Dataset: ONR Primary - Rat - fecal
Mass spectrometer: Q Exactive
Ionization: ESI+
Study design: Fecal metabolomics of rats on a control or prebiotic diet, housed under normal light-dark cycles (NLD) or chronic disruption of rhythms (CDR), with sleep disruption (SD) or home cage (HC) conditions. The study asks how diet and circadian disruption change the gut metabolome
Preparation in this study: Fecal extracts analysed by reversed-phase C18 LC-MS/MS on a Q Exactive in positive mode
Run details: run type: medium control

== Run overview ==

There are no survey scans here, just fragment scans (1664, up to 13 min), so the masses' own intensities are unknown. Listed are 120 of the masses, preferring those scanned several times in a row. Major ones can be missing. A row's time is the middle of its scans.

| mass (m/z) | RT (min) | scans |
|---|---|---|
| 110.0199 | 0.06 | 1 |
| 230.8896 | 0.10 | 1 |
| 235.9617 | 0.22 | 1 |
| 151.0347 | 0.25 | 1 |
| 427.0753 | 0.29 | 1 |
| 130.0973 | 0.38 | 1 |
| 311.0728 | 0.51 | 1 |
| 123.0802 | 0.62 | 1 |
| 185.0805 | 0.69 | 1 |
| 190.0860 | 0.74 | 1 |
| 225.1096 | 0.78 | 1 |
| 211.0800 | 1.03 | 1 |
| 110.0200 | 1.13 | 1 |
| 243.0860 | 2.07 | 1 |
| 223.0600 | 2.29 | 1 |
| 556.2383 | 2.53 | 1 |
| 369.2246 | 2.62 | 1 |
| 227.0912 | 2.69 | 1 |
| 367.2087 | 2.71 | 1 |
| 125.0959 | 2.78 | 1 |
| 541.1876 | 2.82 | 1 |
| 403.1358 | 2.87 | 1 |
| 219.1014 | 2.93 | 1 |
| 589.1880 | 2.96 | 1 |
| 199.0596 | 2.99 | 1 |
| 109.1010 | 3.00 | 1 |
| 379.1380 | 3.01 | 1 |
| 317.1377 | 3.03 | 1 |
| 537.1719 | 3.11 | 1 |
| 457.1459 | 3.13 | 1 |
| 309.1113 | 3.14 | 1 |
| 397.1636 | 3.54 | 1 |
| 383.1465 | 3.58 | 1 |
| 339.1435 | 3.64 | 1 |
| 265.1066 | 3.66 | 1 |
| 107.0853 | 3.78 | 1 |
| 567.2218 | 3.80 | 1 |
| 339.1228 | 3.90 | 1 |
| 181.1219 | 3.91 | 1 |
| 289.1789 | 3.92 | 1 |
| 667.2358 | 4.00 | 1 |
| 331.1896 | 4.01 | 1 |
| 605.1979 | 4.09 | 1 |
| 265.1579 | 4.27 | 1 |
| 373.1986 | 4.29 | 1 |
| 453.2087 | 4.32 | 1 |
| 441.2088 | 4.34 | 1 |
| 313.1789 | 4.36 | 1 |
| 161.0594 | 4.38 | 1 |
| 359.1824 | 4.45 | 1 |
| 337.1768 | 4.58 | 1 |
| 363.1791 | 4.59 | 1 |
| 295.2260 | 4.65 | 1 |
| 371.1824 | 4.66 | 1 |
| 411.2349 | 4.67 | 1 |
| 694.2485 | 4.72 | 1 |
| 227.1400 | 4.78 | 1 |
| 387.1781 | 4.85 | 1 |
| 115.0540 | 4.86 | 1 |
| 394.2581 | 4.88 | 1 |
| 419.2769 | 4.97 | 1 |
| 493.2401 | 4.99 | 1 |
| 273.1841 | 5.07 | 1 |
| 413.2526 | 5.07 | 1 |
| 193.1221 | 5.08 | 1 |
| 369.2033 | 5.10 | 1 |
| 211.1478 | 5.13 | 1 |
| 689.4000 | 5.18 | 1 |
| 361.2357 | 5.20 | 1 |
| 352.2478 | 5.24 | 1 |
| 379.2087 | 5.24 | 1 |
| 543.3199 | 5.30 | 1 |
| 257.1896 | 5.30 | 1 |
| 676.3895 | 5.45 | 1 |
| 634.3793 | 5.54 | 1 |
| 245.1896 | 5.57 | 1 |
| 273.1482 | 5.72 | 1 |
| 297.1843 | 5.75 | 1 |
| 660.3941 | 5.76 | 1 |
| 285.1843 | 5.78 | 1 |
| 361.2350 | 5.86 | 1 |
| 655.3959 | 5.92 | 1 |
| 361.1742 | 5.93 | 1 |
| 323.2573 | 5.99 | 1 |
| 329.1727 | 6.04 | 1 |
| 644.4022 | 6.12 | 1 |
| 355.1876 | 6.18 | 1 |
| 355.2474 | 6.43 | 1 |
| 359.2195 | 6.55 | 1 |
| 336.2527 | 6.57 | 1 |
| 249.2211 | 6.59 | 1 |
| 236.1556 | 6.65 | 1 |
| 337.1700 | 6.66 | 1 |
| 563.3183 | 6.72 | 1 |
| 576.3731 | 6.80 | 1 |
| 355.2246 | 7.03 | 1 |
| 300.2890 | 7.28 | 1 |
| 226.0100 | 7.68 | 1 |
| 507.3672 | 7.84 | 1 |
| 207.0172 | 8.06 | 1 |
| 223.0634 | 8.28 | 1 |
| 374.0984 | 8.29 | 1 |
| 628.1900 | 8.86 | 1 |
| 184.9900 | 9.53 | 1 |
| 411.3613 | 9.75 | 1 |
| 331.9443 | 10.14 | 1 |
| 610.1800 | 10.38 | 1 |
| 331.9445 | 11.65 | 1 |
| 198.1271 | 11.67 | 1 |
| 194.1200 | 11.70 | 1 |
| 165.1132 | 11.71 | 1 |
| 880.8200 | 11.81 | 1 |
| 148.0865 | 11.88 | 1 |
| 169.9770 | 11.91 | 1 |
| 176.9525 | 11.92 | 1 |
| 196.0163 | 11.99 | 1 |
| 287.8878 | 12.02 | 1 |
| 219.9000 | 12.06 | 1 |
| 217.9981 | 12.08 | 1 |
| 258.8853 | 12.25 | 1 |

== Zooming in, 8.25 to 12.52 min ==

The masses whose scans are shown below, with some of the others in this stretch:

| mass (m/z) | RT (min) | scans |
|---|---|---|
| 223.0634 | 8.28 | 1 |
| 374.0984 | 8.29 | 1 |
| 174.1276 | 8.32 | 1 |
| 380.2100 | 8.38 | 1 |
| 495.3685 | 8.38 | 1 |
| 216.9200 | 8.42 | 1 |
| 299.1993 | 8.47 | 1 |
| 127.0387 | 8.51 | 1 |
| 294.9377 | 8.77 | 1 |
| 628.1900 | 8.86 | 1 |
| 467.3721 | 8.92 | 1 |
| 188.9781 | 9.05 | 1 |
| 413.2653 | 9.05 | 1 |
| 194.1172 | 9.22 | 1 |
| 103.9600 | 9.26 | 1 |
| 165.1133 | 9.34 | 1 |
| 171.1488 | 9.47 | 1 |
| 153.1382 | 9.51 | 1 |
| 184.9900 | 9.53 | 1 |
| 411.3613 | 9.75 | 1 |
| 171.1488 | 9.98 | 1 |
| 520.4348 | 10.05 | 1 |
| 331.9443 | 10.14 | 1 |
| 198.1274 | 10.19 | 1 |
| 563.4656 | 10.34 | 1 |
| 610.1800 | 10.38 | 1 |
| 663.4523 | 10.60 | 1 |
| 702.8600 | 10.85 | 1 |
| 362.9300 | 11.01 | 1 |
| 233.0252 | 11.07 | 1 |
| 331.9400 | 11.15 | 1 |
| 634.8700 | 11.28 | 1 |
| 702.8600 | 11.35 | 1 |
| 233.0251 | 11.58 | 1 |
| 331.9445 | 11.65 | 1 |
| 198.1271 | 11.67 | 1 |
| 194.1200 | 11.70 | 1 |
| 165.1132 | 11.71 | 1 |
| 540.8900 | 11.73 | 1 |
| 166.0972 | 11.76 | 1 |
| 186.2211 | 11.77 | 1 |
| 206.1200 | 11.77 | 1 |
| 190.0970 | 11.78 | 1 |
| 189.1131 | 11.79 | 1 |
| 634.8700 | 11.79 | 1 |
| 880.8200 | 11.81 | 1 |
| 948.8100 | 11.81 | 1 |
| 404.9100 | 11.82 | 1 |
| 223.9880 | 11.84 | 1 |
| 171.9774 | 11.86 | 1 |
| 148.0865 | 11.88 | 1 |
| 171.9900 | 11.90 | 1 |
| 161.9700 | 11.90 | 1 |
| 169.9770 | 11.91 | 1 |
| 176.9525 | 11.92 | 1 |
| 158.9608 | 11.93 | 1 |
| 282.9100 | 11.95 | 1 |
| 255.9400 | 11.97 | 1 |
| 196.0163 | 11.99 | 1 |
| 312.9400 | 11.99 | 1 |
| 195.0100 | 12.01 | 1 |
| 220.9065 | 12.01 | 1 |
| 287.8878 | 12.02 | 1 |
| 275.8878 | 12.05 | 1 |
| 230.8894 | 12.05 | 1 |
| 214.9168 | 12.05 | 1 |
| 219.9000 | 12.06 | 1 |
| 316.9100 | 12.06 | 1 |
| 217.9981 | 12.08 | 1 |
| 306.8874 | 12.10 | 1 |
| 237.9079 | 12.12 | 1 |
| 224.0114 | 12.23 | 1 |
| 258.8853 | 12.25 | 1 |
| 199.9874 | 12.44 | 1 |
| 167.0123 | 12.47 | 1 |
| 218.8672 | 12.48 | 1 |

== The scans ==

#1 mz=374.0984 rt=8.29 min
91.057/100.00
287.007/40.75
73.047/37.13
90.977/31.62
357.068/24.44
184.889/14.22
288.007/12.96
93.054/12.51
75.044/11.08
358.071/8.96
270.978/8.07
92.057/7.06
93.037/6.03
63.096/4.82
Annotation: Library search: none. Formula: undetermined. Small ions: 93.054 C3H9O3+, 75.044 C3H7O2+.

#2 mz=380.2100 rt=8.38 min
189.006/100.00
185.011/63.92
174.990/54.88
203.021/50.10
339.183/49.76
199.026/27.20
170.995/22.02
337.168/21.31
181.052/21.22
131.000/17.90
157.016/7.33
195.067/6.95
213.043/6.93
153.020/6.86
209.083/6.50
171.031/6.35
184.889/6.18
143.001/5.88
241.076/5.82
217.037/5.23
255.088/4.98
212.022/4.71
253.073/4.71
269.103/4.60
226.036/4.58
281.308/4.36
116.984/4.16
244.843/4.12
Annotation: Likely metal adduct ion. (p = 0.87)

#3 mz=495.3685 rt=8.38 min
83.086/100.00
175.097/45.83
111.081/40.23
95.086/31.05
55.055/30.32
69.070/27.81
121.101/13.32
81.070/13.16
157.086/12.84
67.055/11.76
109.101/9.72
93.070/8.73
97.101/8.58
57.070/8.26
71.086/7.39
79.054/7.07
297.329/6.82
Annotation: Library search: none. Ranked ion formulas (unconfirmed): C29H51O6+ 0.35. Small ions: 157.086 C8H13O3+, 121.101 C9H13+, 111.081 C7H11O+, 97.101 C7H13+, 95.086 C7H11+, 93.070 C7H9+, 83.086 C6H11+, 81.070 C6H9+, 79.054 C6H7+, 71.086 C5H11+, 69.070 C5H9+, 67.055 C5H7+, 57.070 C4H9+.

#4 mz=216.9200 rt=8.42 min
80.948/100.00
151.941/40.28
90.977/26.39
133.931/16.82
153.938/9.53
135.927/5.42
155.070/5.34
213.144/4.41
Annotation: Likely inorganic or metal-containing ion. (p = 0.80)

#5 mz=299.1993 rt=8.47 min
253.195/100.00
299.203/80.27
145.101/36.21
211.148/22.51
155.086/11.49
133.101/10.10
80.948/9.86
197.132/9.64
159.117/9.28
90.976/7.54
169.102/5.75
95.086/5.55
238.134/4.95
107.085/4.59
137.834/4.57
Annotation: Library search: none. Ranked ion formulas (unconfirmed): C20H27O2+ 0.75. If C20H27O2+: assigned product ions: 253.195 C19H25+, 211.148 C16H19+, 197.132 C15H17+, 169.102 C13H13+, 159.117 C12H15+, 155.086 C12H11+, 145.101 C11H13+, 133.101 C10H13+, 107.085 C8H11+, 95.086 C7H11+. Losses from the precursor: CH2O2 to 253.195.

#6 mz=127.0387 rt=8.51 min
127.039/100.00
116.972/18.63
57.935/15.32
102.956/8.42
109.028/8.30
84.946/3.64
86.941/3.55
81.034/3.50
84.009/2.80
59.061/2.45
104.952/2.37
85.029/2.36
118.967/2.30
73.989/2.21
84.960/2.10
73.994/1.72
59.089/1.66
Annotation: Ion formula C6H7O3+; adduct and structure open.

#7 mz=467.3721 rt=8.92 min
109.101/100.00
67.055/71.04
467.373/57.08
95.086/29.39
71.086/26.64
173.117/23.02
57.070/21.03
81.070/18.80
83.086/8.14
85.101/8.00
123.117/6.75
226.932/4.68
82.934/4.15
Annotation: Tentative composition C28H51O5+. (p = 0.81).
Assigned peaks: 467.373 C28H51O5+ precursor; 173.117 C9H17O3+; 123.117 C9H15+; 109.101 C8H13+; 95.086 C7H11+; 85.101 C6H13+; 83.086 C6H11+; 81.070 C6H9+; 71.086 C5H11+; 67.055 C5H7+; 57.070 C4H9+

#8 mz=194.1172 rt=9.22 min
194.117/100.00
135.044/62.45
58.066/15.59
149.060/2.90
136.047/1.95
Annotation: C11H16NO2+; most likely C11H15NO2 as [M+H]+. No structure assigned. (p = 0.91).
Chance of each structure for C11H15NO2 [M+H]+: 1,3-Benzodioxolylbutanamine, CCC(N)Cc1ccc2c(c1)OCO2 (0.14); 3-[[ethyl(methyl)amino]methyl]benzoic acid, CCN(C)Cc1cccc(C(=O)O)c1 (0.04); CNC(C)Cc1cccc(C(=O)O)c1 (in silico) (0.03); none of these (0.79)
Assigned peaks: 194.117 C11H16NO2+ precursor; 149.060 C9H9O2+ (C2H7N lost); 135.044 C8H7O2+ (C3H9N lost); 58.066 C3H8N+ (C8H8O2 lost)

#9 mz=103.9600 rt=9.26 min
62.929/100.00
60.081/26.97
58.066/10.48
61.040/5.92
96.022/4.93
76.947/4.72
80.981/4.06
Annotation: Likely inorganic or metal-containing ion. (p = 0.80)

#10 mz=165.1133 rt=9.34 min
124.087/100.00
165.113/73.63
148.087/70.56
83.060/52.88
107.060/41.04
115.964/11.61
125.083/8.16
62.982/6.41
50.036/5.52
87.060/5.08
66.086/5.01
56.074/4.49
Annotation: Ion formula C8H13N4+; adduct and structure open. (p = 1.00).
Assigned peaks: 165.113 C8H13N4+ precursor; 148.087 C8H10N3+ (NH3 lost); 125.083 C5H9N4+ (C3H4 lost); 124.087 C6H10N3+ (C2H3N lost); 107.060 C6H7N2+ (C2H6N2 lost); 83.060 C4H7N2+ (C4H6N2 lost)

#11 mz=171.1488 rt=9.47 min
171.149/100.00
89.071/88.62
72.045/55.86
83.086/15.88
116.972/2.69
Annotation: C9H19N2O+; most likely C9H18N2O as [M+H]+. No structure assigned. (p = 0.90).
Chance of each structure for C9H18N2O [M+H]+: 3-Cyclohexyl-1,1-dimethylurea, CN(C)C(=O)NC1CCCCC1 (0.28); none of these (0.72)
Assigned peaks: 171.149 C9H19N2O+ precursor; 89.071 C3H9N2O+ (C6H10 lost); 83.086 C6H11+ (C3H8N2O lost); 72.045 C3H6NO+ (C6H13N lost)

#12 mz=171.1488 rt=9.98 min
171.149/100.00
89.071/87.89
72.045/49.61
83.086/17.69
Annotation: C9H19N2O+; most likely C9H18N2O as [M+H]+. No structure assigned. (p = 0.90).
Chance of each structure for C9H18N2O [M+H]+: 3-Cyclohexyl-1,1-dimethylurea, CN(C)C(=O)NC1CCCCC1 (0.28); none of these (0.72)
Assigned peaks: 171.149 C9H19N2O+ precursor; 89.071 C3H9N2O+ (C6H10 lost); 83.086 C6H11+ (C3H8N2O lost); 72.045 C3H6NO+ (C6H13N lost)

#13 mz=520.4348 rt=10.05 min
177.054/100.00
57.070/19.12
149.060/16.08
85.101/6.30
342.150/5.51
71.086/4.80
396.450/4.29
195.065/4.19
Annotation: C32H58NO4+; most likely C32H54O4 as [M+NH4]+. No structure assigned. (p = 0.98).
Assigned peaks: 195.065 C10H11O4+; 177.054 C10H9O3+; 149.060 C9H9O2+; 85.101 C6H13+; 71.086 C5H11+; 57.070 C4H9+

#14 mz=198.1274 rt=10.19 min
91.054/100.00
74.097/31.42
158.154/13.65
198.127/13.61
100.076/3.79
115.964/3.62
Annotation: Ion formula C14H16N+; adduct and structure open. (p = 1.00). Class: Benzene and substituted derivatives.
Assigned peaks: 198.127 C14H16N+ precursor; 91.054 C7H7+ (C7H9N lost)

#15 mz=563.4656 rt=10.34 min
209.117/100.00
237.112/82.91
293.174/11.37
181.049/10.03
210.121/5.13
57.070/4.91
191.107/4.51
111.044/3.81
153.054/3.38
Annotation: Ion formula C35H63O5+; adduct and structure open. (p = 0.98).
Assigned peaks: 293.174 C17H25O4+; 237.112 C13H17O4+; 209.117 C12H17O3+; 191.107 C12H15O2+; 181.049 C9H9O4+; 57.070 C4H9+

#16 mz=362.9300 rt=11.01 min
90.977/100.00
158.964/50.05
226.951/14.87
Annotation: Likely salt cluster ion. (p = 0.97)

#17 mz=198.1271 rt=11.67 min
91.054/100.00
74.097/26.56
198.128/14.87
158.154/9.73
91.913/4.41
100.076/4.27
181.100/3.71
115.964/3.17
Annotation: Ion formula C14H16N+; adduct and structure open. (p = 1.00). Class: Benzene and substituted derivatives.
Assigned peaks: 198.128 C14H16N+ precursor; 91.054 C7H7+ (C7H9N lost)

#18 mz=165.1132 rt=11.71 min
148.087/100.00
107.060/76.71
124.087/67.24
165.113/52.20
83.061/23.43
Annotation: Ion formula C8H13N4+; adduct and structure open. (p = 1.00).
Assigned peaks: 165.113 C8H13N4+ precursor; 148.087 C8H10N3+ (NH3 lost); 124.087 C6H10N3+ (C2H3N lost); 107.060 C6H7N2+ (C2H6N2 lost); 83.061 C4H7N2+ (C4H6N2 lost)

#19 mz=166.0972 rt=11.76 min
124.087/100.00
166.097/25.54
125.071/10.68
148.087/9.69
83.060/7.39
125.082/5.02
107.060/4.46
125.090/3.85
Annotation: C8H12N3O+; most likely C8H11N3O as [M+H]+. No structure assigned. (p = 0.88).
Chance of each structure for C8H11N3O [M+H]+: N-(2,5-dimethylpyrimidin-4-yl)acetamide, CC(=O)Nc1nc(C)ncc1C (in silico) (0.09); CC(=O)Nc1cnc(C)nc1C (in silico) (0.04); CC(=O)Nc1nc(C)cnc1C (in silico) (0.04); none of these (0.83)
Assigned peaks: 166.097 C8H12N3O+ precursor; 148.087 C8H10N3+ (H2O lost); 125.071 C6H9N2O+ (C2H3N lost); 124.087 C6H10N3+ (C2H2O lost); 107.060 C6H7N2+ (C2H5NO lost); 83.060 C4H7N2+ (C4H5NO lost)

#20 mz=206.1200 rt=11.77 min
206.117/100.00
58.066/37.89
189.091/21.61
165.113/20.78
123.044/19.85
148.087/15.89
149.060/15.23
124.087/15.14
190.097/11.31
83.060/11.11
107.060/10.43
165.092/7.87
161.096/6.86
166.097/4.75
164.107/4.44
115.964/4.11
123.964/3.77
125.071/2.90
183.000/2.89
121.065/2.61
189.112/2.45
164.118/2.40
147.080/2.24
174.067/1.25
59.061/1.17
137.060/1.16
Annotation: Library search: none. Formula: undetermined. Small ions: 165.092 C10H13O2+, 58.066 C3H8N+.

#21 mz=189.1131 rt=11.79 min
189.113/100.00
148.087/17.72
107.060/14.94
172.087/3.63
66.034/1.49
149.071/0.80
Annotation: Ion formula C10H13N4+; adduct and structure open. (p = 0.99).
Assigned peaks: 189.113 C10H13N4+ precursor; 172.087 C10H10N3+ (NH3 lost); 148.087 C8H10N3+ (C2H3N lost); 107.060 C6H7N2+ (C4H6N2 lost); 66.034 C4H4N+ (C6H9N3 lost)

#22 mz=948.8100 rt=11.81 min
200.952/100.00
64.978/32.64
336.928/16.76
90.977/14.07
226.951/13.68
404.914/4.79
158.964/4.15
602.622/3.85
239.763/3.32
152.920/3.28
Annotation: Likely salt cluster ion: C12H14N2O28Na12K+. (p = 0.61)

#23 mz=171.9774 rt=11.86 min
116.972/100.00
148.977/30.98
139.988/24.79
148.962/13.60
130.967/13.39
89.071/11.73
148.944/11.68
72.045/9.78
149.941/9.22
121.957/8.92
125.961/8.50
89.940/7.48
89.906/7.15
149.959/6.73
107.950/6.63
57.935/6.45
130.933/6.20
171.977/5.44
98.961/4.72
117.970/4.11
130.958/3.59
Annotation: Likely inorganic or metal-containing ion. (p = 0.80)

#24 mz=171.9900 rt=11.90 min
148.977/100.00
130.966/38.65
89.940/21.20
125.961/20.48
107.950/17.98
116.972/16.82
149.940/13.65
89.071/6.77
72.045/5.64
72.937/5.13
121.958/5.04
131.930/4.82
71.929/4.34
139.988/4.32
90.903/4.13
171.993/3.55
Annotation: Likely inorganic or metal-containing ion. (p = 0.80)

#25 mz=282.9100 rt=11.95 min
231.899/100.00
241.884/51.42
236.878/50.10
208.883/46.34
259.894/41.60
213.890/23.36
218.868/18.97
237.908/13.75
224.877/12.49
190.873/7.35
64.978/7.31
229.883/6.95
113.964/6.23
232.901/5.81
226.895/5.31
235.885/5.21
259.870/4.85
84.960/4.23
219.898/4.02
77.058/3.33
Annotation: Likely inorganic or metal-containing ion. (p = 0.80)

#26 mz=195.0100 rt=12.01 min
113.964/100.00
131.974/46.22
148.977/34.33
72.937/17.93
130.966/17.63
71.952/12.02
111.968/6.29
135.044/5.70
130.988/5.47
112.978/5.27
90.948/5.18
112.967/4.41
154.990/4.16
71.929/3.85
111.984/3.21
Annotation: Likely inorganic or metal-containing ion. (p = 0.80)

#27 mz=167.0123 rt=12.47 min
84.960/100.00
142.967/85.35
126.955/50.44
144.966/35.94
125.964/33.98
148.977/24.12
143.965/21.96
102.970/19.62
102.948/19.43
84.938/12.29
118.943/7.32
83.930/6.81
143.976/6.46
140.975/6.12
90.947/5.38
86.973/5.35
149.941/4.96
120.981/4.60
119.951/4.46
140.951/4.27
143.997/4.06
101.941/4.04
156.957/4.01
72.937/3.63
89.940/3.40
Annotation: Likely inorganic or metal-containing ion. (p = 0.80)

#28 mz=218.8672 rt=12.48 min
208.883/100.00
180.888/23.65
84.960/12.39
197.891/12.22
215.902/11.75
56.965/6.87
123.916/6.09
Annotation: Likely inorganic or metal-containing ion. (p = 0.80)

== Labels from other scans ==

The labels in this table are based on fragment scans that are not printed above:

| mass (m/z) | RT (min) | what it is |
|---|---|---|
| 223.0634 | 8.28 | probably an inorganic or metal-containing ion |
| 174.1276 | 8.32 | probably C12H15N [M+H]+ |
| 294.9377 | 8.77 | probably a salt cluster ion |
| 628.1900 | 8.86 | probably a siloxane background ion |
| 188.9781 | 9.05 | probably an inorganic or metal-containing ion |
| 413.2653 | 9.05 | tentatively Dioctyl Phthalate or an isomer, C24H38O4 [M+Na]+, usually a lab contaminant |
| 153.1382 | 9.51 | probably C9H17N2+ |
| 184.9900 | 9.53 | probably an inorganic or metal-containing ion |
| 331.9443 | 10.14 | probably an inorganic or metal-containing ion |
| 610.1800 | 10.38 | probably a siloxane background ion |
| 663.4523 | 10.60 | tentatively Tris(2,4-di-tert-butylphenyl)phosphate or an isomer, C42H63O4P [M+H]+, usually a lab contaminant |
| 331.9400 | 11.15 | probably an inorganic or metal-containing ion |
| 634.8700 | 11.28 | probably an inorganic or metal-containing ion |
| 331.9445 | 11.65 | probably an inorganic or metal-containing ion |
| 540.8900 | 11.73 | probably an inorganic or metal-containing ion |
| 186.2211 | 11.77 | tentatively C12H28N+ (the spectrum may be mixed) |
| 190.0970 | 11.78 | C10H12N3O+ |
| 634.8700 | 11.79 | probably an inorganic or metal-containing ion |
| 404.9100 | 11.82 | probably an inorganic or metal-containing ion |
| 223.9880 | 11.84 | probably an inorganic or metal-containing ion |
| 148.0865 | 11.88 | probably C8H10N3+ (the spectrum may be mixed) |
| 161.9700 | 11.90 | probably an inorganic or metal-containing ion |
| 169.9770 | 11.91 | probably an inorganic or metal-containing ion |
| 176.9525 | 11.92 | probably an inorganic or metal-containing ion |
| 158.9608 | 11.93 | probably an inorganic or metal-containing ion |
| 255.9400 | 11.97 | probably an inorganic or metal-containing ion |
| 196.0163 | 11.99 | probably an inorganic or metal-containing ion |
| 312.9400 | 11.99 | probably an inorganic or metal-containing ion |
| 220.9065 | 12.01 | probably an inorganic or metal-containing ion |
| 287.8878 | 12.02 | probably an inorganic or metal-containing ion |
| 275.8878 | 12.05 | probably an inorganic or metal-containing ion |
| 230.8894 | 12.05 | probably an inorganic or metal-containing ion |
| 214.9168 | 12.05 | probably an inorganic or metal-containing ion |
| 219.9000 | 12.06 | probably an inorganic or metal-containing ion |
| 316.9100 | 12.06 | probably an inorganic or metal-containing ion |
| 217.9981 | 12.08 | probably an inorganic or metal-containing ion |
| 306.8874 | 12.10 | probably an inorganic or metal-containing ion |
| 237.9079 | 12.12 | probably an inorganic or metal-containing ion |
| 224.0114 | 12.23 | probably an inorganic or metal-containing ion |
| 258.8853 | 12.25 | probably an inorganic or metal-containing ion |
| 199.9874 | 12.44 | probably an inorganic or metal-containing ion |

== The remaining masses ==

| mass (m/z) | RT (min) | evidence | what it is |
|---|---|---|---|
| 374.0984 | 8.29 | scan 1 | unknown |
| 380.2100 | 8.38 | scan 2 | probably a metal adduct ion |
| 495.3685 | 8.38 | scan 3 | unknown |
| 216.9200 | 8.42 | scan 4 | probably an inorganic or metal-containing ion |
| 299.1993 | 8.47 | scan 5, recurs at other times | unknown (perhaps background, or a peak's tail) |
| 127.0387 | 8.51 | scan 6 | probably C6H7O3+ |
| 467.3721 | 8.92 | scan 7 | tentatively C28H51O5+ |
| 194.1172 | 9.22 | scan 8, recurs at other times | probably C11H15NO2 [M+H]+ (perhaps background, or a peak's tail) |
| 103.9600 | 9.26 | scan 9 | probably an inorganic or metal-containing ion |
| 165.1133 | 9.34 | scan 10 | C8H13N4+ |
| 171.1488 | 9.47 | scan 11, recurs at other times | probably C9H18N2O [M+H]+ (perhaps background, or a peak's tail) |
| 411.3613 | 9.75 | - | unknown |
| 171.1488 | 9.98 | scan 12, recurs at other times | probably C9H18N2O [M+H]+ (perhaps background, or a peak's tail) |
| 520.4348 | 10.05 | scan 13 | probably C32H54O4 [M+NH4]+ |
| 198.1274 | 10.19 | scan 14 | C14H16N+ |
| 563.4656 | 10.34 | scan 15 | C35H63O5+ |
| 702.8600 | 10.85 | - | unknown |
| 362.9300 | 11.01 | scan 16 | probably a salt cluster ion |
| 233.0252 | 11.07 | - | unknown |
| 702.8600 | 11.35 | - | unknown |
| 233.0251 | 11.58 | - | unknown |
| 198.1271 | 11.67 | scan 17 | C14H16N+ |
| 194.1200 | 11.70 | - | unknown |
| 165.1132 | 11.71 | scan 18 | C8H13N4+ |
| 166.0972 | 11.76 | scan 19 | probably C8H11N3O [M+H]+ |
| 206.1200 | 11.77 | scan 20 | unknown |
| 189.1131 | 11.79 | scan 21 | C10H13N4+ |
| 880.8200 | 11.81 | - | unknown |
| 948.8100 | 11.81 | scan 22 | probably a salt cluster ion |
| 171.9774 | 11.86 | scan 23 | probably an inorganic or metal-containing ion |
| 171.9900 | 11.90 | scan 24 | probably an inorganic or metal-containing ion |
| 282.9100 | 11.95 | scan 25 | probably an inorganic or metal-containing ion |
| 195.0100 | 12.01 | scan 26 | probably an inorganic or metal-containing ion |
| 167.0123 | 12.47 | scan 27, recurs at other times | probably an inorganic or metal-containing ion (perhaps background, or a peak's tail) |
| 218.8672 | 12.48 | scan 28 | probably an inorganic or metal-containing ion |